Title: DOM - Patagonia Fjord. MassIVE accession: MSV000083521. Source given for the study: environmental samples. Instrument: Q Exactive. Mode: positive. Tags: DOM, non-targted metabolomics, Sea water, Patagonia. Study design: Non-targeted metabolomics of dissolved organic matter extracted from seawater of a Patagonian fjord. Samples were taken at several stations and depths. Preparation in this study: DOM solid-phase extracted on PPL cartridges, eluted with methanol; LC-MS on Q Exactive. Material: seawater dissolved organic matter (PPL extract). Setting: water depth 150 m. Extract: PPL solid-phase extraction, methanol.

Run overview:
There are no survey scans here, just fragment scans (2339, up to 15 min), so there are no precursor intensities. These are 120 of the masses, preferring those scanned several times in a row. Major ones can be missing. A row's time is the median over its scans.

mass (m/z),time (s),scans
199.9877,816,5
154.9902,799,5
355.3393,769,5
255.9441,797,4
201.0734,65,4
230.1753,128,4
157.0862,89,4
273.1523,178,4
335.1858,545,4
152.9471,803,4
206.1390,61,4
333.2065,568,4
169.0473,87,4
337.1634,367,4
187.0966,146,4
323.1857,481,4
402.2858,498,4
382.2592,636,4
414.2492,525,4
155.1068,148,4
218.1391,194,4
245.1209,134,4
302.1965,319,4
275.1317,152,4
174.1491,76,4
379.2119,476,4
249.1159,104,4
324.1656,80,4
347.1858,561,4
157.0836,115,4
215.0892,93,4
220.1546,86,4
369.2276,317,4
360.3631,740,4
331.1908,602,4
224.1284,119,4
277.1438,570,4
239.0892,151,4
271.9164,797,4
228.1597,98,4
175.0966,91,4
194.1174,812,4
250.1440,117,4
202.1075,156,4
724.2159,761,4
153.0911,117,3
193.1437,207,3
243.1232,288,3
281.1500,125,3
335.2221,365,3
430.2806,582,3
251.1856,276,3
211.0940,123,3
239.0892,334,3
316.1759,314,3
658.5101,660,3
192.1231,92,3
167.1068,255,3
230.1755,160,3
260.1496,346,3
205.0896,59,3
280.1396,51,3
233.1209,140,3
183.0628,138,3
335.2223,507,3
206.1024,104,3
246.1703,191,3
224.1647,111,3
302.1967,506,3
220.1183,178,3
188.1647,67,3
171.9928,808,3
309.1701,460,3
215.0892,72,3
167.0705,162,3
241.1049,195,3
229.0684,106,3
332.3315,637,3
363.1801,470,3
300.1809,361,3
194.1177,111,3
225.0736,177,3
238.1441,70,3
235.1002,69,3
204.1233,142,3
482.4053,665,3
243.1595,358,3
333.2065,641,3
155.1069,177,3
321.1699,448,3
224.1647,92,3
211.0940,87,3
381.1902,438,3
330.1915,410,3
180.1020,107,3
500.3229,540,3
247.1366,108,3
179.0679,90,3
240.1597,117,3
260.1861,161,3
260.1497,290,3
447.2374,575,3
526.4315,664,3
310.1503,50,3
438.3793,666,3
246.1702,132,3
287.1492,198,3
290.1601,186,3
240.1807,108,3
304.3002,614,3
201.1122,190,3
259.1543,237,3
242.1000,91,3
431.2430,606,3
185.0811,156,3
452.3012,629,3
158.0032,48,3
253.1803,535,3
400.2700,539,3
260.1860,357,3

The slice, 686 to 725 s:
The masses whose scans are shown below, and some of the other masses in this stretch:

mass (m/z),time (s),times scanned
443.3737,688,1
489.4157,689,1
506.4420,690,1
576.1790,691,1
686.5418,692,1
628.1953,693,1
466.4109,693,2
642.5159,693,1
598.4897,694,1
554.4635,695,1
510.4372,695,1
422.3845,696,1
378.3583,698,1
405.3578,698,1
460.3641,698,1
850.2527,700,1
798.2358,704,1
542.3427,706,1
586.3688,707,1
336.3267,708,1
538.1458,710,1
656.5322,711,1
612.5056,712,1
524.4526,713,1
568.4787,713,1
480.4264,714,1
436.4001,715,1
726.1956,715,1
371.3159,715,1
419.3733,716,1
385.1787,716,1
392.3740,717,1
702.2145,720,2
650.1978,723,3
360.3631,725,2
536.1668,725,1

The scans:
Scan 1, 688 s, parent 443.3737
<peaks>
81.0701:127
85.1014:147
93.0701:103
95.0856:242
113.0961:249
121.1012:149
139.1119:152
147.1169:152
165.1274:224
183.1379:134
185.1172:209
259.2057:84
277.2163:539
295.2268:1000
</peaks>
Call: Formula candidates: C26H51O5+, score 0.48. Low-mass fragments fit 165.1274 C11H17O+, 147.1169 C11H15+, 139.1119 C9H15O+, 113.0961 C7H13O+, 95.0856 C7H11+, 93.0701 C7H9+, 85.1014 C6H13+, 81.0701 C6H9+.

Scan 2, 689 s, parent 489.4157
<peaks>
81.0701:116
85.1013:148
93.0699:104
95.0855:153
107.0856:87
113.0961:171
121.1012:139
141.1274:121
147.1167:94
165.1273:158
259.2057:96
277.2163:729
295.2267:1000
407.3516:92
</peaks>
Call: Best ion formula, uncertain: C28H57O6+. Some main peaks are unassigned, so the spectrum may be mixed.

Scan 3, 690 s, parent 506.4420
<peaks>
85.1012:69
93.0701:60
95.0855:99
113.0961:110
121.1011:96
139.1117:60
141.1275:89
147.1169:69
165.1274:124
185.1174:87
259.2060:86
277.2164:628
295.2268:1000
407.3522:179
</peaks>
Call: Formula candidates: C28H60NO6+, score 0.68. If right, neutral C28H56O6, [M+NH4]+. Assuming C28H60NO6+: fragment formulas: 407.3522 C26H47O3+, 277.2164 C18H29O2+, 259.2060 C18H27O+, 185.1174 C10H17O3+, 165.1274 C11H17O+, 147.1169 C11H15+, 141.1275 C9H17O+, 139.1117 C9H15O+, 113.0961 C7H13O+, 95.0855 C7H11+, 93.0701 C7H9+, 85.1012 C6H13+.

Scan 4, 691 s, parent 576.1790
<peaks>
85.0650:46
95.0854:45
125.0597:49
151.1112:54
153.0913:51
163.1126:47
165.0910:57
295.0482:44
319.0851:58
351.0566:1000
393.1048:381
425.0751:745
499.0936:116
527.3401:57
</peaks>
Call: Low-mass fragments fit 153.0913 C9H13O2+.

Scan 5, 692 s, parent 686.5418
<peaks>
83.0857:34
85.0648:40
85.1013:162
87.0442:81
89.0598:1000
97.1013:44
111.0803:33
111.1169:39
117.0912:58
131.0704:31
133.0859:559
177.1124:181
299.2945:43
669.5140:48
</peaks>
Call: Tentatively CCCCCCCCCCCCCCCOCCOCCOCCOCCOCCOCCOCCOCCOCCOCCO or a related isomer (C35H72O11, [M+NH4]+). Estimated probability 0.61. Likely class: Organooxygen compounds.
Assigned peaks:
85.0648 = C5H9O+
85.1013 = C6H13+
87.0442 = C4H7O2+
89.0598 = C4H9O2+
97.1013 = C7H13+
117.0912 = C6H13O2+
177.1124 = C8H17O4+
299.2945 = C19H39O2+
669.5140 = C35H73O11+

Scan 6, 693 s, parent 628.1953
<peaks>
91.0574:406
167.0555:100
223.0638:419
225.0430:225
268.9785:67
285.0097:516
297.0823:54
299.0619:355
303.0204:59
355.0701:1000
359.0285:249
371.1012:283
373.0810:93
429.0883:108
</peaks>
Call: Likely siloxane background ion. Estimated probability 0.95.

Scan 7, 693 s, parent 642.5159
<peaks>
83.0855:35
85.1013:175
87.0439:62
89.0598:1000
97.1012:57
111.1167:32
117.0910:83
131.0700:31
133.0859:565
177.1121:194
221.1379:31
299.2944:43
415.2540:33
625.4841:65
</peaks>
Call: Tentatively CCCCCCCCCCCCCCCOCCOCCOCCOCCOCCOCCOCCOCCOCCO or a related isomer (C33H68O10, [M+NH4]+). Estimated probability 0.51. Likely class: Organooxygen compounds.
Assigned peaks:
85.1013 = C6H13+
87.0439 = C4H7O2+
89.0598 = C4H9O2+
97.1012 = C7H13+
117.0910 = C6H13O2+
177.1121 = C8H17O4+
299.2944 = C19H39O2+

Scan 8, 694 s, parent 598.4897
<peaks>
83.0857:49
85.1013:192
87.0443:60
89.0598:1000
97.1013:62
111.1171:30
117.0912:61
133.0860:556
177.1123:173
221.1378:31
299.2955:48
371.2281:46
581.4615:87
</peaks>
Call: Tentatively CCCCCCCCCCCCCCCOCCOCCOCCOCCOCCOCCOCCOCCO or a related isomer (C31H64O9, [M+NH4]+). Estimated probability 0.68.
Assigned peaks:
83.0857 = C6H11+
85.1013 = C6H13+
87.0443 = C4H7O2+
97.1013 = C7H13+
117.0912 = C6H13O2+
371.2281 = C16H35O9+
581.4615 = C31H65O9+

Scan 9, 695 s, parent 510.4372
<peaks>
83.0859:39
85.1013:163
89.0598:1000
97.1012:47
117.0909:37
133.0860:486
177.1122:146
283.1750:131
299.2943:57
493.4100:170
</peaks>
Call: Tentatively CCCCCCCCCCCCCCCOCCOCCOCCOCCOCCOCCO or a related isomer (C27H56O7, [M+NH4]+). Estimated probability 0.51. Likely class: Organooxygen compounds.
Assigned peaks:
85.1013 = C6H13+
97.1012 = C7H13+
283.1750 = C12H27O7+
493.4100 = C27H57O7+

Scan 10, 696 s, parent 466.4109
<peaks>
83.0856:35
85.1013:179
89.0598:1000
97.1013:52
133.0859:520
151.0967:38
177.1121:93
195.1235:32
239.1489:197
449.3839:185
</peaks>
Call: Tentatively CCCCCCCCCCCCCCCOCCOCCOCCOCCOCCO or a related isomer (C25H52O6, [M+NH4]+). Estimated probability 0.54. Likely class: Organooxygen compounds.
Assigned peaks:
85.1013 = C6H13+
97.1013 = C7H13+
239.1489 = C10H23O6+
449.3839 = C25H53O6+

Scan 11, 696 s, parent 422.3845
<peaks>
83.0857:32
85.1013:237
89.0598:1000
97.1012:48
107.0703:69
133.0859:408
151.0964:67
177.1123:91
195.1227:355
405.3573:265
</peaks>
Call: Tentatively 2-[2-[2-(2-pentadecoxyethoxy)ethoxy]ethoxy]ethanol, CCCCCCCCCCCCCCCOCCOCCOCCOCCO or a related isomer (C23H48O5, [M+NH4]+). Estimated probability 0.52. Likely class: Organooxygen compounds.
Assigned peaks:
85.1013 = C6H13+
97.1012 = C7H13+
107.0703 = C4H11O3+
151.0964 = C6H15O4+
195.1227 = C8H19O5+
405.3573 = C23H49O5+

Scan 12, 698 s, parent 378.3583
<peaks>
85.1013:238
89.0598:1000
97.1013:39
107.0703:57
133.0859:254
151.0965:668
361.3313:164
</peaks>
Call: Tentatively 2-[2-(2-pentadecoxyethoxy)ethoxy]ethanol, CCCCCCCCCCCCCCCOCCOCCOCCO or a related isomer (C21H44O4, [M+NH4]+). Estimated probability 0.66. Likely class: Organooxygen compounds.
Assigned peaks:
85.1013 = C6H13+
107.0703 = C4H11O3+
151.0965 = C6H15O4+
361.3313 = C21H45O4+

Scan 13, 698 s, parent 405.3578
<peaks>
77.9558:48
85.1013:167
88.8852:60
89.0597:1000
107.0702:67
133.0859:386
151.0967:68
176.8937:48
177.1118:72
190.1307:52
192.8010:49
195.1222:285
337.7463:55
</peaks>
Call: Appears at about the same time as scan 11, and the two masses fit one molecule, C23H48O5, as [M+NH4]+ there and [M+H]+ here. So this ion is probably C23H49O5+.
Assigned peaks:
85.1013 = C6H13+
107.0702 = C4H11O3+
151.0967 = C6H15O4+
195.1222 = C8H19O5+

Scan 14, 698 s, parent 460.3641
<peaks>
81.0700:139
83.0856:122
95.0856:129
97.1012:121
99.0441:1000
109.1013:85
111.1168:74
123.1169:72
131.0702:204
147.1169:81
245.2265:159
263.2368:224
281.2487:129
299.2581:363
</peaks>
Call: Formula candidates: C25H50NO6+, score 0.67. Assuming C25H50NO6+: peaks explained: 299.2581 C18H35O3+, 245.2265 C18H29+, 147.1169 C11H15+, 131.0702 C6H11O3+, 123.1169 C9H15+, 111.1168 C8H15+, 109.1013 C8H13+, 99.0441 C5H7O2+, 97.1012 C7H13+, 95.0856 C7H11+, 83.0856 C6H11+, 81.0700 C6H9+.

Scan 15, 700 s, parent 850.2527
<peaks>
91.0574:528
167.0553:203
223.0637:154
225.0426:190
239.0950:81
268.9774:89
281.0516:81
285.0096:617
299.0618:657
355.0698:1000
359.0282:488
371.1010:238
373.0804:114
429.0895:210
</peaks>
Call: Likely siloxane background ion. Estimated probability 0.95.

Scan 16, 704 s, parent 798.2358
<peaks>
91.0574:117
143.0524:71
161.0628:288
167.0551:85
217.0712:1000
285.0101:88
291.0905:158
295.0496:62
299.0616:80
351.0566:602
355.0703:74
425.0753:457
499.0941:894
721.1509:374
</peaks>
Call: Not annotated.

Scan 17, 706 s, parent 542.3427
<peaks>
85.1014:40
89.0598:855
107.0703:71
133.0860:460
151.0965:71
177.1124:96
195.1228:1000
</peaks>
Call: Formula candidates: C27H48N3O8+, score 0.09. Low-mass fragments fit 151.0965 C6H15O4+, 107.0703 C4H11O3+, 89.0598 C4H9O2+. Possible markers: 89.0598 (polyethylene glycol unit).

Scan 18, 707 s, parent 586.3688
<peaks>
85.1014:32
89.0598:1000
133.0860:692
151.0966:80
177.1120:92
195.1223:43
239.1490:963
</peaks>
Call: Low-mass fragments fit 151.0966 C6H15O4+, 89.0598 C4H9O2+. Possible markers: 89.0598 (polyethylene glycol unit).

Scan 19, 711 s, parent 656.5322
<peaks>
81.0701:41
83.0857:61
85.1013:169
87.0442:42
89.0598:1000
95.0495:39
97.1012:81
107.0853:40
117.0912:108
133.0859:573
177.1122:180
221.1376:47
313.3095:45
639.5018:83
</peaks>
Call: Tentatively CCCCCCCCCCCCCCCCOCCOCCOCCOCCOCCOCCOCCOCCOCCO or a related isomer (C34H70O10, [M+NH4]+). Estimated probability 0.65. Likely class: Organooxygen compounds.
Assigned peaks:
81.0701 = C6H9+
83.0857 = C6H11+
85.1013 = C6H13+
87.0442 = C4H7O2+
97.1012 = C7H13+
117.0912 = C6H13O2+
313.3095 = C20H41O2+

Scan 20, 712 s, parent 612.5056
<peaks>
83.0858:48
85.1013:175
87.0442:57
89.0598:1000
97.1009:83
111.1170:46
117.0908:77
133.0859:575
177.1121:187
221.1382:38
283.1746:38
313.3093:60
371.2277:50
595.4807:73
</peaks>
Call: Tentatively CCCCCCCCCCCCCCCCOCCOCCOCCOCCOCCOCCOCCOCCO or a related isomer (C32H66O9, [M+NH4]+). Estimated probability 0.54. Likely class: Organooxygen compounds.
Assigned peaks:
83.0858 = C6H11+
85.1013 = C6H13+
87.0442 = C4H7O2+
97.1009 = C7H13+
111.1170 = C8H15+
117.0908 = C6H13O2+
313.3093 = C20H41O2+
371.2277 = C16H35O9+

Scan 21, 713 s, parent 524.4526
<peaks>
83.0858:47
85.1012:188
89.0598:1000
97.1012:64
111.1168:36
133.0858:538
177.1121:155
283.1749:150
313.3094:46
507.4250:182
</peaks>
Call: Tentatively CCCCCCCCCCCCCCCCOCCOCCOCCOCCOCCOCCO or a related isomer (C28H58O7, [M+NH4]+). Estimated probability 0.57. Likely class: Organooxygen compounds.
Assigned peaks:
83.0858 = C6H11+
85.1012 = C6H13+
97.1012 = C7H13+
283.1749 = C12H27O7+
507.4250 = C28H59O7+

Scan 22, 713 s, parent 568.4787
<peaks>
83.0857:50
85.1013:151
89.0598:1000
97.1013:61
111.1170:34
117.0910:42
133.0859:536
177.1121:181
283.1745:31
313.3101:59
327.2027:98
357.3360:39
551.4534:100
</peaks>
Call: Tentatively CCCCCCCCCCCCCCCCOCCOCCOCCOCCOCCOCCOCCO or a related isomer (C30H62O8, [M+NH4]+). Estimated probability 0.70. Likely class: Organooxygen compounds.
Assigned peaks:
83.0857 = C6H11+
85.1013 = C6H13+
97.1013 = C7H13+
117.0910 = C6H13O2+
551.4534 = C30H63O8+

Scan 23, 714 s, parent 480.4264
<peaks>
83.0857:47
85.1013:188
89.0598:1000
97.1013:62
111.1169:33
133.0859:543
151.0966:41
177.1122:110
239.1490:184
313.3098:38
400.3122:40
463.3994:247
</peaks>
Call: C26H58NO6+; most likely C26H54O6 as [M+NH4]+. No structure assigned. Estimated probability 0.94.
Structure candidates for C26H54O6 [M+NH4]+, most likely first:
2-[2-[2-[2-(2-hexadecoxyethoxy)ethoxy]ethoxy]ethoxy]ethanol, CCCCCCCCCCCCCCCCOCCOCCOCCOCCOCCO: 55%
something else: 45%
Assigned peaks:
83.0857 = C6H11+
85.1013 = C6H13+
97.1013 = C7H13+
151.0966 = C6H15O4+
239.1490 = C10H23O6+
463.3994 = C26H55O6+

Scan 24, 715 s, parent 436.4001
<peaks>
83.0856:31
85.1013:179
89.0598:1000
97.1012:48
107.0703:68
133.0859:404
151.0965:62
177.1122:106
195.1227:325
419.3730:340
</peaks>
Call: [M+NH4]+ of C24H50O5; probably 2-[2-[2-(2-hexadecoxyethoxy)ethoxy]ethoxy]ethanol, CCCCCCCCCCCCCCCCOCCOCCOCCOCCO or a near isomer. Estimated probability 0.73.
Assigned peaks:
85.1013 = C6H13+
97.1012 = C7H13+
107.0703 = C4H11O3+
151.0965 = C6H15O4+
195.1227 = C8H19O5+
419.3730 = C24H51O5+

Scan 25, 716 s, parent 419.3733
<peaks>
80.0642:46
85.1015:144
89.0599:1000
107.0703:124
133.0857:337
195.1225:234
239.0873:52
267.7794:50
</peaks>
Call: Elutes with scan 24, and the two masses fit one molecule, C24H50O5, as [M+NH4]+ there and [M+H]+ here. So this ion is probably C24H51O5+.
Assigned peaks:
85.1015 = C6H13+
107.0703 = C4H11O3+
195.1225 = C8H19O5+

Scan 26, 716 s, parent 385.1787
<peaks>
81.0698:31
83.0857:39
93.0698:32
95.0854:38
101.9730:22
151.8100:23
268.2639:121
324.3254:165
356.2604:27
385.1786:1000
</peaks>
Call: Low-mass fragments fit 95.0854 C7H11+, 93.0698 C7H9+, 83.0857 C6H11+, 81.0698 C6H9+.

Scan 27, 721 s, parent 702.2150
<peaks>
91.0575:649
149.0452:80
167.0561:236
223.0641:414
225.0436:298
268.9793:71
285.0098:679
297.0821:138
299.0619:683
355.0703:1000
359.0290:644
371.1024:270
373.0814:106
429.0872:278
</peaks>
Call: Likely siloxane background ion. Estimated probability 0.95.

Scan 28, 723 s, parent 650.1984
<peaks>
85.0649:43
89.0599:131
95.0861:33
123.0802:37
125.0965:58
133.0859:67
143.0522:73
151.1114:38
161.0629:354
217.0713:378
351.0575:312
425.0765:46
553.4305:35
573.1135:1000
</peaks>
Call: Low-mass fragments fit 125.0965 C8H13O+, 89.0599 C4H9O2+.

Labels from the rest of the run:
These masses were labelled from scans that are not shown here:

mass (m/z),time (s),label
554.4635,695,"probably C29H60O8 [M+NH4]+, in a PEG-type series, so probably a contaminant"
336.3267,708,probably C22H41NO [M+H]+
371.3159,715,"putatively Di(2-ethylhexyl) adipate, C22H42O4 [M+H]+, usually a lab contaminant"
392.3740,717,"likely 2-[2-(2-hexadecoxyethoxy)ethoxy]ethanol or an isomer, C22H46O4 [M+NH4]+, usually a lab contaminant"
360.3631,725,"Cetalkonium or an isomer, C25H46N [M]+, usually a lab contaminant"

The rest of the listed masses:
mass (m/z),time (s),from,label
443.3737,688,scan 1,unlabelled
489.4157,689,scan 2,tentatively C28H57O6+ (the spectrum may be mixed)
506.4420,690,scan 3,unlabelled
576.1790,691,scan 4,unlabelled
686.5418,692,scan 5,"tentatively CCCCCCCCCCCCCCCOCCOCCOCCOCCOCCOCCOCCOCCOCCOCCO or an isomer, C35H72O11 [M+NH4]+, usually a lab contaminant"
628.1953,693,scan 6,probably a siloxane background ion
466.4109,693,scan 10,"tentatively CCCCCCCCCCCCCCCOCCOCCOCCOCCOCCO or an isomer, C25H52O6 [M+NH4]+, usually a lab contaminant"
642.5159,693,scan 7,"tentatively CCCCCCCCCCCCCCCOCCOCCOCCOCCOCCOCCOCCOCCOCCO or an isomer, C33H68O10 [M+NH4]+, usually a lab contaminant"
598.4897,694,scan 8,"tentatively CCCCCCCCCCCCCCCOCCOCCOCCOCCOCCOCCOCCOCCO or an isomer, C31H64O9 [M+NH4]+, usually a lab contaminant"
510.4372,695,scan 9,"tentatively CCCCCCCCCCCCCCCOCCOCCOCCOCCOCCOCCO or an isomer, C27H56O7 [M+NH4]+, usually a lab contaminant"
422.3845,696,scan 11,"tentatively 2-[2-[2-(2-pentadecoxyethoxy)ethoxy]ethoxy]ethanol or an isomer, C23H48O5 [M+NH4]+, usually a lab contaminant"
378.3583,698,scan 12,"tentatively 2-[2-(2-pentadecoxyethoxy)ethoxy]ethanol or an isomer, C21H44O4 [M+NH4]+, usually a lab contaminant"
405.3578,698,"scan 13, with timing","probably [M+H]+ of the molecule that gives 422.3845 (C23H48O5), usually a lab contaminant"
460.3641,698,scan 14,unlabelled
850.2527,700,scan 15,probably a siloxane background ion
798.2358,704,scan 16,unlabelled
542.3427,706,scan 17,unlabelled
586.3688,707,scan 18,unlabelled
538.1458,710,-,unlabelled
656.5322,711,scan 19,"tentatively CCCCCCCCCCCCCCCCOCCOCCOCCOCCOCCOCCOCCOCCOCCO or an isomer, C34H70O10 [M+NH4]+, usually a lab contaminant"
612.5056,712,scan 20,"tentatively CCCCCCCCCCCCCCCCOCCOCCOCCOCCOCCOCCOCCOCCO or an isomer, C32H66O9 [M+NH4]+, usually a lab contaminant"
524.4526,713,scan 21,"tentatively CCCCCCCCCCCCCCCCOCCOCCOCCOCCOCCOCCO or an isomer, C28H58O7 [M+NH4]+, usually a lab contaminant"
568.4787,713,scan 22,"tentatively CCCCCCCCCCCCCCCCOCCOCCOCCOCCOCCOCCOCCO or an isomer, C30H62O8 [M+NH4]+, usually a lab contaminant"
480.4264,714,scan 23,"probably C26H54O6 [M+NH4]+, in a PEG-type series, so probably a contaminant"
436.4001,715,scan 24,"likely 2-[2-[2-(2-hexadecoxyethoxy)ethoxy]ethoxy]ethanol or an isomer, C24H50O5 [M+NH4]+, usually a lab contaminant"
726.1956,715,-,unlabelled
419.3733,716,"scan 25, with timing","probably [M+H]+ of the molecule that gives 436.4001 (C24H50O5), usually a lab contaminant"
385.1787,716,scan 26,unlabelled
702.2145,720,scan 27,probably a siloxane background ion
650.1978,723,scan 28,unlabelled
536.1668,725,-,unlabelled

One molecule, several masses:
- At 696 s, 2 masses probably come from one molecule, tentatively 2-[2-[2-(2-pentadecoxyethoxy)ethoxy]ethoxy]ethanol or an isomer (C23H48O5), usually a lab contaminant: 422.3845 [M+NH4]+ and 405.3578 [M+H]+.
- At 715 s, 2 masses probably come from one molecule, likely 2-[2-[2-(2-hexadecoxyethoxy)ethoxy]ethoxy]ethanol or an isomer (C24H50O5), usually a lab contaminant: 436.4001 [M+NH4]+ and 419.3733 [M+H]+.